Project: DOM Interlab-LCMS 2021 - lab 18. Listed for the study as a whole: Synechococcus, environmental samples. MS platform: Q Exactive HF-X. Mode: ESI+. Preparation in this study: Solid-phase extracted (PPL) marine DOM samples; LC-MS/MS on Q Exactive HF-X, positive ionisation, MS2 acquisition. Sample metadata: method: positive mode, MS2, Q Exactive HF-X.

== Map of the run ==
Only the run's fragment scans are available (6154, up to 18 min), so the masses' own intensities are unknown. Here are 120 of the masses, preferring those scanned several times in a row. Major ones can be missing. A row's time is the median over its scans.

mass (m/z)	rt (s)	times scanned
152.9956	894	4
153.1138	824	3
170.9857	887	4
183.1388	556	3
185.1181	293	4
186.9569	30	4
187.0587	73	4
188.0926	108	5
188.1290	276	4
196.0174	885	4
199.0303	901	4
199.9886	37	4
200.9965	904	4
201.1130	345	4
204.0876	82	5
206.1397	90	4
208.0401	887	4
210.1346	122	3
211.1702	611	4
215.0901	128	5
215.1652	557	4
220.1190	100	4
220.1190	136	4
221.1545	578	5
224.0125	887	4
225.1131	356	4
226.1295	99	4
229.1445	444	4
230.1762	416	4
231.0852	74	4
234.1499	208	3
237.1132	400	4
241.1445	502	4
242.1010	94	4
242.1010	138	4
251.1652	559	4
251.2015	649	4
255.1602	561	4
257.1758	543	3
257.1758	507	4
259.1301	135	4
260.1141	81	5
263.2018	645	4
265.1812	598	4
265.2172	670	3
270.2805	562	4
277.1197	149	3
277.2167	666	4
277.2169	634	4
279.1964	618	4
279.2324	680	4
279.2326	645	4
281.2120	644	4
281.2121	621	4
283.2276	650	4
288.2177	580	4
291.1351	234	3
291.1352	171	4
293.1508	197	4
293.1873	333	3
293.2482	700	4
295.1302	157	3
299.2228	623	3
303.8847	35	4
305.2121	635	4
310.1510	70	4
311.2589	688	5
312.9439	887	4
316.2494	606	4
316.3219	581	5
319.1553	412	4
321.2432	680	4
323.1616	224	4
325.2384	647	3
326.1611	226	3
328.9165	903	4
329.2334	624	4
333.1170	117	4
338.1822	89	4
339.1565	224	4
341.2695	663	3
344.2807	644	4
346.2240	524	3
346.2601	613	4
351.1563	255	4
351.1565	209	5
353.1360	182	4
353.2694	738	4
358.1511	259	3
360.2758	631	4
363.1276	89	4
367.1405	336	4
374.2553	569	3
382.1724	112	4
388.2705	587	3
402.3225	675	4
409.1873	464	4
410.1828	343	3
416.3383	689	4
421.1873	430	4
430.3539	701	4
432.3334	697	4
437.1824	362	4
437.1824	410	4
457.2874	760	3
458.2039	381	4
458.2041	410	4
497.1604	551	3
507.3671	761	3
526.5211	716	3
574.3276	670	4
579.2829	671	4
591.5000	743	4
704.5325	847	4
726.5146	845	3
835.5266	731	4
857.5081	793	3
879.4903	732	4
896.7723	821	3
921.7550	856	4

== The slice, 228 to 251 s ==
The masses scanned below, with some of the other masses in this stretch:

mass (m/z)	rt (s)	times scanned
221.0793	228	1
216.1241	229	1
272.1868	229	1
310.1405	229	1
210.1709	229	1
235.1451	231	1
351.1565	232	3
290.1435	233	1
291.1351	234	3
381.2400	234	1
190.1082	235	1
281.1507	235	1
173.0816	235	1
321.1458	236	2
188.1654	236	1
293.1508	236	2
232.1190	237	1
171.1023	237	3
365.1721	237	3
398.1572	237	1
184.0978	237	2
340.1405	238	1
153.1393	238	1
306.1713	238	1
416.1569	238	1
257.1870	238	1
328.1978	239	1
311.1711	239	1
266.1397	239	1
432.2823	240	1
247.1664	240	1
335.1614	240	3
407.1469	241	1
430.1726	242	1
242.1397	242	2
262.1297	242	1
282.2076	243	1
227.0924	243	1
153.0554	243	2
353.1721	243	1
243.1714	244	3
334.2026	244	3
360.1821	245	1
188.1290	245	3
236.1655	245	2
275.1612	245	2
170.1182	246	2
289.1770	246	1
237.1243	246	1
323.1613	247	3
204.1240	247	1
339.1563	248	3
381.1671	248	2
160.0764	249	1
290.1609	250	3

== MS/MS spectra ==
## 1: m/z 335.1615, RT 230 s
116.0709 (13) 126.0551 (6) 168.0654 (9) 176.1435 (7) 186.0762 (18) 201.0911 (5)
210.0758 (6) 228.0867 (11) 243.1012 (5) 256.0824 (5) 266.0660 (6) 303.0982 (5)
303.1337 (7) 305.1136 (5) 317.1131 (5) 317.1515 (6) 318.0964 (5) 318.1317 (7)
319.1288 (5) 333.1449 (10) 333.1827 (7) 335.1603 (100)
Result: Best ion formula, uncertain: C17H23N2O5+. Confidence 0.51.
Assigned peaks:
m/z 116.0709 C5H10NO2+
m/z 126.0551 C6H8NO2+
m/z 168.0654 C8H10NO3+
m/z 176.1435 C12H18N+
m/z 186.0762 C8H12NO4+
m/z 201.0911 C13H13O2+
m/z 210.0758 C10H12NO4+
m/z 228.0867 C10H14NO5+
m/z 243.1012 C15H15O3+ loss of C2H8N2O2
m/z 303.1337 C16H19N2O4+ loss of CH4O
m/z 305.1136 C15H17N2O5+ loss of C2H6
m/z 317.1515 C17H21N2O4+ loss of H2O
m/z 319.1288 C16H19N2O5+ loss of CH4
m/z 335.1603 C17H23N2O5+ precursor

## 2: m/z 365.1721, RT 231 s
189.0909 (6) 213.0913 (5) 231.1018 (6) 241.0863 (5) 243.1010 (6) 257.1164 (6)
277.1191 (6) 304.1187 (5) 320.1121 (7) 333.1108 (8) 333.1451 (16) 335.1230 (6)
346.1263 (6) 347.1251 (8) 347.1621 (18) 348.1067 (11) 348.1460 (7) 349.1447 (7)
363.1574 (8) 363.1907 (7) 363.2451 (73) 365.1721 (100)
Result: Best ion formula, uncertain: C18H25N2O6+. This scan alone may not settle the call.

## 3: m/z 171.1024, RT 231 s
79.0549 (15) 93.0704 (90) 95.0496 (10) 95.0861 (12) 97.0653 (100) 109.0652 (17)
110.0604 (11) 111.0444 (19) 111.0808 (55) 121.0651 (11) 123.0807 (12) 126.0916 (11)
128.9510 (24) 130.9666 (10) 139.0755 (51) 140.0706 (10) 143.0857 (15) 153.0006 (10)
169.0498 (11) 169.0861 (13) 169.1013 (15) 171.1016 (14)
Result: Composition C9H15O3+; not identified further. Confidence 0.99.
Assigned peaks:
m/z 79.0549 C6H7+ loss of C3H8O3
m/z 93.0704 C7H9+ loss of C2H6O3
m/z 95.0496 C6H7O+ loss of C3H8O2
m/z 95.0861 C7H11+ loss of C2H4O3
m/z 97.0653 C6H9O+ loss of C3H6O2
m/z 109.0652 C7H9O+ loss of C2H6O2
m/z 111.0444 C6H7O2+ loss of C3H8O
m/z 111.0808 C7H11O+ loss of C2H4O2
m/z 121.0651 C8H9O+
m/z 123.0807 C8H11O+ loss of CH4O2
m/z 139.0755 C8H11O2+ loss of CH4O
m/z 171.1016 C9H15O3+ precursor

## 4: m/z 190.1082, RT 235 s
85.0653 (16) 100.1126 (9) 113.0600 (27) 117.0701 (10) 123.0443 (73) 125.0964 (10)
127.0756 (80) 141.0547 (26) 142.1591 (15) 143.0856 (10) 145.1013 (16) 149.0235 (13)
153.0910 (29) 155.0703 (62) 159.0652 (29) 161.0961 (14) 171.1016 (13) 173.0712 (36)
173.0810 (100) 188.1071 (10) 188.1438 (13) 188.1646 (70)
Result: Likely formula C8H12O4 ([M+NH4]+, ion C8H16NO4+). Confidence 0.90.
Assigned peaks:
m/z 85.0653 C5H9O+
m/z 113.0600 C6H9O2+ loss of C2H7NO2
m/z 123.0443 C7H7O2+
m/z 127.0756 C7H11O2+ loss of CH5NO2
m/z 141.0547 C7H9O3+
m/z 155.0703 C8H11O3+ loss of H2O + NH3
m/z 159.0652 C7H11O4+ loss of CH5N
m/z 173.0810 C8H13O4+ loss of NH3
Ranked candidates for C8H12O4 [M+NH4]+:
methyl 5,5-dimethyl-2-oxooxolane-3-carboxylate, COC(=O)C1CC(C)(C)OC1=O 0.12
methyl (2R,3R)-2,3-dimethyl-5-oxooxolane-2-carboxylate, COC(=O)C1(C)OC(=O)CC1C 0.03
other 0.85

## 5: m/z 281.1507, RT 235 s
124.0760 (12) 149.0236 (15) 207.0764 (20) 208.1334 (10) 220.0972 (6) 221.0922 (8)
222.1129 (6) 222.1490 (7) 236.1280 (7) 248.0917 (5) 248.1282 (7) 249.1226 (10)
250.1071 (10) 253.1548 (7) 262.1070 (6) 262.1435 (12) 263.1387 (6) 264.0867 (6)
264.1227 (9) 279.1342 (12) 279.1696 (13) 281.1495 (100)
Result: Composition C14H21N2O4+; not identified further. Confidence 0.95.
Assigned peaks:
m/z 124.0760 C7H10NO+
m/z 149.0236 C8H5O3+
m/z 207.0764 C10H11N2O3+ loss of C4H10O
m/z 208.1334 C12H18NO2+ loss of C2H3NO2
m/z 220.0972 C12H14NO3+ loss of C2H7NO
m/z 221.0922 C11H13N2O3+ loss of C3H8O
m/z 222.1129 C12H16NO3+ loss of C2H5NO
m/z 222.1490 C13H20NO2+ loss of CHNO2
m/z 236.1280 C13H18NO3+ loss of CH3NO
m/z 249.1226 C13H17N2O3+ loss of CH4O
m/z 250.1071 C13H16NO4+ loss of CH5N
m/z 253.1548 C13H21N2O3+ loss of CO
m/z 263.1387 C14H19N2O3+ loss of H2O
m/z 264.1227 C14H18NO4+ loss of NH3
m/z 281.1495 C14H21N2O4+ precursor

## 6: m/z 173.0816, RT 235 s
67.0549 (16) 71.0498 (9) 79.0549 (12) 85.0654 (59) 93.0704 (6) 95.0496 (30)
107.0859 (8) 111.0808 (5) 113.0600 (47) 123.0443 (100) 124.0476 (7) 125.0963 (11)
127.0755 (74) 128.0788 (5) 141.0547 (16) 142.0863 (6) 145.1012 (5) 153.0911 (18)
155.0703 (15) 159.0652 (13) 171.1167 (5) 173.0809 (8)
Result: Elutes with scan 4, and together they fit one molecule, C8H12O4, as [M+NH4]+ there and [M+H]+ here. That would make the ion C8H13O4+.
Assigned peaks:
m/z 67.0549 C5H7+
m/z 71.0498 C4H7O+
m/z 79.0549 C6H7+ loss of C2H6O4
m/z 85.0654 C5H9O+ loss of C3H4O3
m/z 93.0704 C7H9+ loss of CH4O4
m/z 95.0496 C6H7O+ loss of C2H6O3
m/z 111.0808 C7H11O+ loss of CH2O3
m/z 113.0600 C6H9O2+ loss of C2H4O2
m/z 123.0443 C7H7O2+
m/z 127.0755 C7H11O2+ loss of CH2O2
m/z 141.0547 C7H9O3+ loss of CH4O
m/z 155.0703 C8H11O3+ loss of H2O
m/z 159.0652 C7H11O4+ loss of CH2
m/z 173.0809 C8H13O4+ precursor

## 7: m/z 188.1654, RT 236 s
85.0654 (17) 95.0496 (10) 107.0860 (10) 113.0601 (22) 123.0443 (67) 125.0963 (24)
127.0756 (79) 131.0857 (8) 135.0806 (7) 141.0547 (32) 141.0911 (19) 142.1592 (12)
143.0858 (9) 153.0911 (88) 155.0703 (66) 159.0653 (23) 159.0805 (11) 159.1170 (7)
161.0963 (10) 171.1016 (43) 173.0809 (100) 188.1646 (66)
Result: Best ion formula, uncertain: C10H22NO2+. Some main peaks are unassigned, so the spectrum may be mixed.

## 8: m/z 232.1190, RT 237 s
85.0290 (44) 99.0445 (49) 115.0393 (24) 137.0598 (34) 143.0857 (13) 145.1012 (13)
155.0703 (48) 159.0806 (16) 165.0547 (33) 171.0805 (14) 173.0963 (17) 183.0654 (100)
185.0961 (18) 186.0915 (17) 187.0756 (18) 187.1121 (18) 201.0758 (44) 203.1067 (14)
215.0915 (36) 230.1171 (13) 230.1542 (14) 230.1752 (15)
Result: Likely formula C10H14O5 ([M+NH4]+, ion C10H18NO5+). Confidence 0.99.
Assigned peaks:
m/z 85.0290 C4H5O2+
m/z 99.0445 C5H7O2+
m/z 115.0393 C5H7O3+
m/z 137.0598 C8H9O2+
m/z 155.0703 C8H11O3+ loss of C2H7NO2
m/z 165.0547 C9H9O3+
m/z 183.0654 C9H11O4+
m/z 201.0758 C9H13O5+ loss of CH5N
m/z 215.0915 C10H15O5+ loss of NH3

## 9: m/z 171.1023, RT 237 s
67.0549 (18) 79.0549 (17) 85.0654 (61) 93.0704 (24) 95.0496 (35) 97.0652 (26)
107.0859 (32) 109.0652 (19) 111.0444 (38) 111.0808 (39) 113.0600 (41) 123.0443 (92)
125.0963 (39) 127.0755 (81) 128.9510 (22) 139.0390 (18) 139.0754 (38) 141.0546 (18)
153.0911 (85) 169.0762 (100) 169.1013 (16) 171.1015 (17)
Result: Likely formula C9H14O3 ([M+H]+, ion C9H15O3+). Confidence 0.98.
Assigned peaks:
m/z 67.0549 C5H7+
m/z 79.0549 C6H7+ loss of C3H8O3
m/z 85.0654 C5H9O+ loss of C4H6O2
m/z 93.0704 C7H9+ loss of C2H6O3
m/z 95.0496 C6H7O+ loss of C3H8O2
m/z 97.0652 C6H9O+ loss of C3H6O2
m/z 107.0859 C8H11+ loss of CH2O2 + H2O
m/z 109.0652 C7H9O+ loss of C2H6O2
m/z 111.0444 C6H7O2+ loss of C3H8O
m/z 111.0808 C7H11O+ loss of C2H4O2
m/z 113.0600 C6H9O2+ loss of C3H6O
m/z 123.0443 C7H7O2+
m/z 125.0963 C8H13O+ loss of CH2O2
m/z 127.0755 C7H11O2+ loss of C2H4O
m/z 139.0754 C8H11O2+ loss of CH4O
m/z 141.0546 C7H9O3+ loss of C2H6
m/z 153.0911 C9H13O2+ loss of H2O
m/z 171.1015 C9H15O3+ precursor

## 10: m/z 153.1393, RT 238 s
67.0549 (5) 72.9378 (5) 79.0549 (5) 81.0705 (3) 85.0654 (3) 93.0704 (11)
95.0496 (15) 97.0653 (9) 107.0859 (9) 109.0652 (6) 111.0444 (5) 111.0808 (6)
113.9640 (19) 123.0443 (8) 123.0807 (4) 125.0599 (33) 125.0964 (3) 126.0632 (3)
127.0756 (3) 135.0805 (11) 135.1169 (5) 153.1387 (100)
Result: Best ion formula, uncertain: C9H17N2+.

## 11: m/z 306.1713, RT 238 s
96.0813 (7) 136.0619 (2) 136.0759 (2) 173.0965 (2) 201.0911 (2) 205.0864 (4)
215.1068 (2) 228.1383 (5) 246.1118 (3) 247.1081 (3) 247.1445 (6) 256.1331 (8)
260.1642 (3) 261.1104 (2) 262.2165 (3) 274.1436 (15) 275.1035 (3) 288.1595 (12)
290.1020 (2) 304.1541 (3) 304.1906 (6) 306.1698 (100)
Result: Composition C17H24NO4+; not identified further. Confidence 0.99.
Assigned peaks:
m/z 96.0813 C6H10N+
m/z 136.0759 C8H10NO+
m/z 173.0965 C12H13O+
m/z 201.0911 C13H13O2+
m/z 205.0864 C12H13O3+
m/z 215.1068 C14H15O2+ loss of C3H9NO2
m/z 228.1383 C15H18NO+ loss of C2H6O3
m/z 246.1118 C14H16NO3+ loss of C3H8O
m/z 256.1331 C16H18NO2+
m/z 260.1642 C16H22NO2+ loss of CH2O2
m/z 274.1436 C16H20NO3+ loss of CH4O
m/z 288.1595 C17H22NO3+ loss of H2O
m/z 306.1698 C17H24NO4+ precursor
Ranked candidates for C17H23NO4 [M+H]+:
COC1CC=C2CCN3CCCC4(O)COC(=O)C=C4C23C1 0.13
COC1CC=C2CCN3CCCC4(CO)OC(=O)C=C4C23C1 0.03
other 0.84

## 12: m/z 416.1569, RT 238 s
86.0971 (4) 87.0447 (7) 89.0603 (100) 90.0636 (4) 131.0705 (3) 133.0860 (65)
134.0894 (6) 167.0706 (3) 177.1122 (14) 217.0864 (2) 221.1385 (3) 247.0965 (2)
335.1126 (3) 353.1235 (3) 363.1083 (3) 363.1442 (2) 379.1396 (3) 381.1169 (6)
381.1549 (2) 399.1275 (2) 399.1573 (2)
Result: Likely formula C18H22O10 ([M+NH4]+, ion C18H26NO10+). Confidence 0.76.
Assigned peaks:
m/z 87.0447 C4H7O2+
m/z 89.0603 C4H9O2+
m/z 133.0860 C6H13O3+
m/z 177.1122 C8H17O4+
m/z 381.1169 C18H21O9+ loss of H2O + NH3

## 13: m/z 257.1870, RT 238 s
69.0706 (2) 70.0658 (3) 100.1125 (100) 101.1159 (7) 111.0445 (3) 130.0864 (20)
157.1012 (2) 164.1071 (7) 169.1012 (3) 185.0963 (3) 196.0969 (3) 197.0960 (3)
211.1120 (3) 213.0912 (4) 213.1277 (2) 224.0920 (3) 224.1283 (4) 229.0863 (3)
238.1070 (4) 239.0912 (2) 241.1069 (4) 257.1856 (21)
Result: Likely formula C13H24N2O3 ([M+H]+, ion C13H25N2O3+). Confidence 0.96. Class: Carboxylic acids and derivatives.
Assigned peaks:
m/z 100.1125 C6H14N+
m/z 130.0864 C6H12NO2+
m/z 164.1071 C10H14NO+
m/z 257.1856 C13H25N2O3+ precursor

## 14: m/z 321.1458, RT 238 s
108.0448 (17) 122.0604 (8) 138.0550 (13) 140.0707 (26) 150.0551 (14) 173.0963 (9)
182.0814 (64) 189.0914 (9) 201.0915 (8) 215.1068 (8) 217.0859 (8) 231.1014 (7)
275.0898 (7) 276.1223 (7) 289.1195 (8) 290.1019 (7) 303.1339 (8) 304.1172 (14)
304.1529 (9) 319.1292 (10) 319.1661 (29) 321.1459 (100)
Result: Composition C16H21N2O5+; not identified further. Confidence 0.98.
Assigned peaks:
m/z 108.0448 C6H6NO+
m/z 122.0604 C7H8NO+
m/z 138.0550 C7H8NO2+
m/z 140.0707 C7H10NO2+
m/z 150.0551 C8H8NO2+
m/z 173.0963 C12H13O+
m/z 182.0814 C9H12NO3+
m/z 189.0914 C12H13O2+
m/z 201.0915 C13H13O2+
m/z 215.1068 C14H15O2+
m/z 217.0859 C13H13O3+
m/z 231.1014 C14H15O3+ loss of C2H6N2O2
m/z 276.1223 C15H18NO4+ loss of CH3NO
m/z 289.1195 C15H17N2O4+ loss of CH4O
m/z 290.1019 C15H16NO5+ loss of CH5N
m/z 303.1339 C16H19N2O4+ loss of H2O
m/z 304.1172 C16H18NO5+ loss of NH3
m/z 321.1459 C16H21N2O5+ precursor

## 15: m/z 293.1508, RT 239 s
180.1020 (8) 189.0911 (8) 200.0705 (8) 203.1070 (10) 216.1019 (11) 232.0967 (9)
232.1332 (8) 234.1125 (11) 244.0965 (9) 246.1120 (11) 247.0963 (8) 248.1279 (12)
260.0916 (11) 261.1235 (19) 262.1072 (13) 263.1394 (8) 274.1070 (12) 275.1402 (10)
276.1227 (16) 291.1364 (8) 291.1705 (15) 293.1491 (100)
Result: Best ion formula, uncertain: C15H21N2O4+. Confidence 0.80.
Assigned peaks:
m/z 180.1020 C10H14NO2+
m/z 189.0911 C12H13O2+
m/z 200.0705 C12H10NO2+
m/z 203.1070 C13H15O2+ loss of C2H6N2O2
m/z 216.1019 C13H14NO2+ loss of C2H7NO2
m/z 232.0967 C13H14NO3+ loss of C2H7NO
m/z 232.1332 C14H18NO2+ loss of CH3NO2
m/z 234.1125 C13H16NO3+ loss of C2H5NO
m/z 244.0965 C14H14NO3+
m/z 246.1120 C14H16NO3+ loss of CH5NO
m/z 247.0963 C14H15O4+ loss of CH6N2
m/z 248.1279 C14H18NO3+ loss of CH3NO
m/z 261.1235 C14H17N2O3+ loss of CH4O
m/z 262.1072 C14H16NO4+ loss of CH5N
m/z 263.1394 C14H19N2O3+ loss of CH2O
m/z 275.1402 C15H19N2O3+ loss of H2O
m/z 276.1227 C15H18NO4+ loss of NH3
m/z 293.1491 C15H21N2O4+ precursor

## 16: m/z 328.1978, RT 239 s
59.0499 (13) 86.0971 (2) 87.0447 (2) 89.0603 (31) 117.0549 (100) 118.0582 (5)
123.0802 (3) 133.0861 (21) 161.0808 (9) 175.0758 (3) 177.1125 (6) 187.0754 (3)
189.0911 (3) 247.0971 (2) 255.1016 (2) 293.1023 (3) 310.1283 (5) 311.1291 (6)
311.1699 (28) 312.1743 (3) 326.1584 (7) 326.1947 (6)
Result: Likely formula C13H26O8 ([M+NH4]+, ion C13H30NO8+). Confidence 0.96.
Assigned peaks:
m/z 59.0499 C3H7O+
m/z 89.0603 C4H9O2+
m/z 117.0549 C5H9O3+
m/z 133.0861 C6H13O3+
m/z 161.0808 C7H13O4+
m/z 177.1125 C8H17O4+
m/z 311.1699 C13H27O8+ loss of NH3
Ranked candidates for C13H26O8 [M+NH4]+:
O=COCCOCCOCCOCCOCCOCCO 0.45
COC(=O)COCCOCCOCCOCCOCCO 0.11
other 0.44

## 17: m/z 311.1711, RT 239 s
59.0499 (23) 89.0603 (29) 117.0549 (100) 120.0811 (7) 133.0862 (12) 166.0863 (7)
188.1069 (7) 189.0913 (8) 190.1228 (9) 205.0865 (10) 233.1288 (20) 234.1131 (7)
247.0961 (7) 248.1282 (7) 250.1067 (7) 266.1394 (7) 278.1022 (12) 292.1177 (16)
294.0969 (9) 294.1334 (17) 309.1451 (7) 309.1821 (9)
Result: Elutes with scan 16, and together they fit one molecule, C13H26O8, as [M+NH4]+ there and [M+H]+ here. The ion is then C13H27O8+.
Assigned peaks:
m/z 59.0499 C3H7O+
m/z 89.0603 C4H9O2+
m/z 117.0549 C5H9O3+
m/z 133.0862 C6H13O3+
Ranked candidates for C13H26O8 [M+H]+:
COC(=O)COCCOCCOCCOCCOCCO 0.17
other 0.83

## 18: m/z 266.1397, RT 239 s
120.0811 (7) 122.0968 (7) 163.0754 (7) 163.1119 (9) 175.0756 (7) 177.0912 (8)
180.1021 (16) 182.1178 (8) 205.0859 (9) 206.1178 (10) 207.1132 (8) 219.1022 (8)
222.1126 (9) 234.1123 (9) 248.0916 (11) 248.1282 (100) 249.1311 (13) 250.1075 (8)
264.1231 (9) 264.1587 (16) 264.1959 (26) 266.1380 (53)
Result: Composition C14H20NO4+; not identified further. Confidence 0.99.
Assigned peaks:
m/z 120.0811 C8H10N+
m/z 122.0968 C8H12N+
m/z 163.0754 C10H11O2+
m/z 163.1119 C11H15O+
m/z 175.0756 C11H11O2+ loss of C3H9NO2
m/z 177.0912 C11H13O2+ loss of C3H7NO2
m/z 180.1021 C10H14NO2+ loss of C4H6O2
m/z 182.1178 C10H16NO2+ loss of C4H4O2
m/z 205.0859 C12H13O3+ loss of C2H7NO
m/z 206.1178 C12H16NO2+ loss of C2H4O2
m/z 219.1022 C13H15O3+ loss of CH5NO
m/z 222.1126 C12H16NO3+ loss of C2H4O
m/z 234.1123 C13H16NO3+ loss of CH4O
m/z 248.1282 C14H18NO3+ loss of H2O
m/z 250.1075 C13H16NO4+ loss of CH4
m/z 266.1380 C14H20NO4+ precursor

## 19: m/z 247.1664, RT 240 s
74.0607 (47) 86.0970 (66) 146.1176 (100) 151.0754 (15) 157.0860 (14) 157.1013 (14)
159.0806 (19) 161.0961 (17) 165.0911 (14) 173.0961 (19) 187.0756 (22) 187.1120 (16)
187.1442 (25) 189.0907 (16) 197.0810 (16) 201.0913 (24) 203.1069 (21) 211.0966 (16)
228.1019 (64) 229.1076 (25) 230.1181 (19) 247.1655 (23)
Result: Likely formula C11H22N2O4 ([M+H]+, ion C11H23N2O4+).

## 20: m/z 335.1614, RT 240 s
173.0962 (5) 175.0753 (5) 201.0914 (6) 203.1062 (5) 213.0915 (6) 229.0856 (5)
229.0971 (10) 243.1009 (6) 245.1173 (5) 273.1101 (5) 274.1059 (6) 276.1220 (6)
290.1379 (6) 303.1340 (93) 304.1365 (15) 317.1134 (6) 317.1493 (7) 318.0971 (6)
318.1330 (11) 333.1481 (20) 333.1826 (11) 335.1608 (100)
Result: Best ion formula, uncertain: C17H23N2O5+. Confidence 0.82.
Assigned peaks:
m/z 173.0962 C12H13O+
m/z 175.0753 C11H11O2+
m/z 201.0914 C13H13O2+
m/z 203.1062 C13H15O2+
m/z 213.0915 C14H13O2+
m/z 229.0856 C14H13O3+
m/z 229.0971 C13H13N2O2+
m/z 243.1009 C15H15O3+ loss of C2H8N2O2
m/z 245.1173 C15H17O3+ loss of C2H6N2O2
m/z 276.1220 C15H18NO4+ loss of C2H5NO
m/z 290.1379 C16H20NO4+ loss of CH3NO
m/z 303.1340 C16H19N2O4+ loss of CH4O
m/z 317.1493 C17H21N2O4+ loss of H2O
m/z 318.1330 C17H20NO5+ loss of NH3
m/z 335.1608 C17H23N2O5+ precursor

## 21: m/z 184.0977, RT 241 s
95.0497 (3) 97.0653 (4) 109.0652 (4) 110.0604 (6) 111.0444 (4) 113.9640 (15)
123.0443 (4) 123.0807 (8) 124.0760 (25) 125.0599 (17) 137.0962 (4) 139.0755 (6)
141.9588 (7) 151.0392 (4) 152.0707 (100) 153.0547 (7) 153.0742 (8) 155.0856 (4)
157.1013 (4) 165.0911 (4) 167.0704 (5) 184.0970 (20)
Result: Composition C9H14NO3+; not identified further. Confidence 1.00.
Assigned peaks:
m/z 97.0653 C6H9O+ loss of C3H5NO2
m/z 109.0652 C7H9O+ loss of C2H5NO2
m/z 110.0604 C6H8NO+ loss of C3H6O2
m/z 111.0444 C6H7O2+ loss of C3H7NO
m/z 123.0807 C8H11O+ loss of CH3NO2
m/z 124.0760 C7H10NO+ loss of C2H4O2
m/z 125.0599 C7H9O2+ loss of C2H5NO
m/z 139.0755 C8H11O2+ loss of CH3NO
m/z 152.0707 C8H10NO2+ loss of CH4O
m/z 153.0547 C8H9O3+ loss of CH5N
m/z 167.0704 C9H11O3+ loss of NH3
m/z 184.0970 C9H14NO3+ precursor

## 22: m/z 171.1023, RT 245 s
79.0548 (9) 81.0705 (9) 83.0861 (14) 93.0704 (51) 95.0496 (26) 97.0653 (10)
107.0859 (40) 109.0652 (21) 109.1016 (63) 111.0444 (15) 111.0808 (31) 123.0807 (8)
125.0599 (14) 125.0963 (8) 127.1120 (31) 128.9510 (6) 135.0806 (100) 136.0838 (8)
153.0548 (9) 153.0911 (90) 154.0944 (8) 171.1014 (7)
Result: Composition C9H15O3+; not identified further. Confidence 1.00.
Assigned peaks:
m/z 79.0548 C6H7+ loss of C3H8O3
m/z 81.0705 C6H9+ loss of C3H6O3
m/z 83.0861 C6H11+ loss of C3H4O3
m/z 93.0704 C7H9+ loss of C2H6O3
m/z 95.0496 C6H7O+ loss of C3H8O2
m/z 97.0653 C6H9O+ loss of C3H6O2
m/z 107.0859 C8H11+ loss of CH2O2 + H2O
m/z 109.0652 C7H9O+ loss of C2H6O2
m/z 109.1016 C8H13+ loss of CH2O3
m/z 111.0444 C6H7O2+ loss of C3H8O
m/z 111.0808 C7H11O+ loss of C2H4O2
m/z 123.0807 C8H11O+ loss of CH4O2
m/z 125.0599 C7H9O2+ loss of C2H6O
m/z 125.0963 C8H13O+ loss of CH2O2
m/z 127.1120 C8H15O+ loss of CO2
m/z 135.0806 C9H11O+ loss of 2 H2O
m/z 153.0911 C9H13O2+ loss of H2O
m/z 171.1014 C9H15O3+ precursor

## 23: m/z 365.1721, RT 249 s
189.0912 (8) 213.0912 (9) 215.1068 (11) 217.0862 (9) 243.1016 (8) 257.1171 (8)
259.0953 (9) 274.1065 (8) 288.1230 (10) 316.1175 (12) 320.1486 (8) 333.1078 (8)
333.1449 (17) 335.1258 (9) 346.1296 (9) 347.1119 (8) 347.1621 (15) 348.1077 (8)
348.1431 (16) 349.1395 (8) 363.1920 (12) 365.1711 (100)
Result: Likely formula C18H21NO6 ([M+NH4]+, ion C18H25N2O6+). Confidence 0.81.
Assigned peaks:
m/z 189.0912 C12H13O2+
m/z 213.0912 C14H13O2+
m/z 215.1068 C14H15O2+
m/z 217.0862 C13H13O3+
m/z 243.1016 C15H15O3+
m/z 257.1171 C16H17O3+
m/z 274.1065 C15H16NO4+ loss of C3H9NO2
m/z 288.1230 C16H18NO4+ loss of C2H7NO2
m/z 316.1175 C17H18NO5+
m/z 320.1486 C17H22NO5+ loss of CH3NO
m/z 333.1449 C17H21N2O5+ loss of CH4O
m/z 335.1258 C16H19N2O6+ loss of C2H6
m/z 347.1621 C18H23N2O5+ loss of H2O
m/z 348.1431 C18H22NO6+ loss of NH3
m/z 349.1395 C17H21N2O6+ loss of CH4
m/z 365.1711 C18H25N2O6+ precursor

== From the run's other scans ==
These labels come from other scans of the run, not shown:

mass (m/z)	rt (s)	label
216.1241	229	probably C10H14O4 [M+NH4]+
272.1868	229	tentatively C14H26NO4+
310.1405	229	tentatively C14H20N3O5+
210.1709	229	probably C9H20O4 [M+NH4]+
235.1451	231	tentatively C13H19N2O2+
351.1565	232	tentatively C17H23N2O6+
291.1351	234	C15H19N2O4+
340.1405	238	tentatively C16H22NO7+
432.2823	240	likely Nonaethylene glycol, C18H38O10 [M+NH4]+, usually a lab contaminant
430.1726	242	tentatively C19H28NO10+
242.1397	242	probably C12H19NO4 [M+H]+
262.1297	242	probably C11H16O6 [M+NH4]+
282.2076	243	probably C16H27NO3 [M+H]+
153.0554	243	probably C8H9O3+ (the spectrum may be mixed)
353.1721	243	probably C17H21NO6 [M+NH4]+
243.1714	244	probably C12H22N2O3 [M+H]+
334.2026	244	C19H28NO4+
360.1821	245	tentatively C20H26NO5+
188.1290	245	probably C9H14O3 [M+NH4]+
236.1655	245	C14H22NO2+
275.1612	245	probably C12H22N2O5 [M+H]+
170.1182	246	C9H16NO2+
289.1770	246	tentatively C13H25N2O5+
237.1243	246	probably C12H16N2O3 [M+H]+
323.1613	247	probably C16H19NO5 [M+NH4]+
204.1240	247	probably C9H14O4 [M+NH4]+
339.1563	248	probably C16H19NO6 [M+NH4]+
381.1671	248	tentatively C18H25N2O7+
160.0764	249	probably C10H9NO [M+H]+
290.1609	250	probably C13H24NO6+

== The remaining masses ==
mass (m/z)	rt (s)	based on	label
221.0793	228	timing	probably [M+Na]+ of the molecule that gives 216.1241 (C10H14O4)
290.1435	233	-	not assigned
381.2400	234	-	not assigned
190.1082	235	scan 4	probably C8H12O4 [M+NH4]+
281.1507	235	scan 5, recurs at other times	C14H21N2O4+ (perhaps background, or a peak's tail)
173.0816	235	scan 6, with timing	probably [M+H]+ of the molecule that gives 190.1082 (C8H12O4)
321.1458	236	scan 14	C16H21N2O5+
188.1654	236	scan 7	tentatively C10H22NO2+ (the spectrum may be mixed)
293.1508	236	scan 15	tentatively C15H21N2O4+
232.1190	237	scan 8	probably C10H14O5 [M+NH4]+
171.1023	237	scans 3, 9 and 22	probably C9H14O3 [M+H]+
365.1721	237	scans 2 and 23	probably C18H21NO6 [M+NH4]+
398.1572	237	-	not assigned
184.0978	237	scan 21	C9H14NO3+
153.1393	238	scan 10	tentatively C9H17N2+
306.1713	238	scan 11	C17H24NO4+
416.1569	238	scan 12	probably C18H22O10 [M+NH4]+
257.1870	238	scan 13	probably C13H24N2O3 [M+H]+
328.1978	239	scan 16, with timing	probably [M+NH4]+ of the molecule that gives 311.1711 (C13H26O8)
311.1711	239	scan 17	probably C13H26O8 [M+H]+
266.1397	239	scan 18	C14H20NO4+
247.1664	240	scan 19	probably C11H22N2O4 [M+H]+
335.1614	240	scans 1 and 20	tentatively C17H23N2O5+
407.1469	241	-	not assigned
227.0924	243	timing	probably [M+H-H2O]+ of the molecule that gives 262.1297 (C11H16O6)

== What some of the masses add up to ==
- At 229 s, 2 masses probably come from one molecule, C10H14O4: 216.1241 [M+NH4]+ and 221.0793 [M+Na]+.
- At 235 s, 2 masses probably come from one molecule, C8H12O4: 190.1082 [M+NH4]+ and 173.0816 [M+H]+.
- At 239 s, 2 masses probably come from one molecule, C13H26O8: 311.1711 [M+H]+ and 328.1978 [M+NH4]+.
- At 242 s, 2 masses probably come from one molecule, C11H16O6: 262.1297 [M+NH4]+ and 227.0924 [M+H-H2O]+.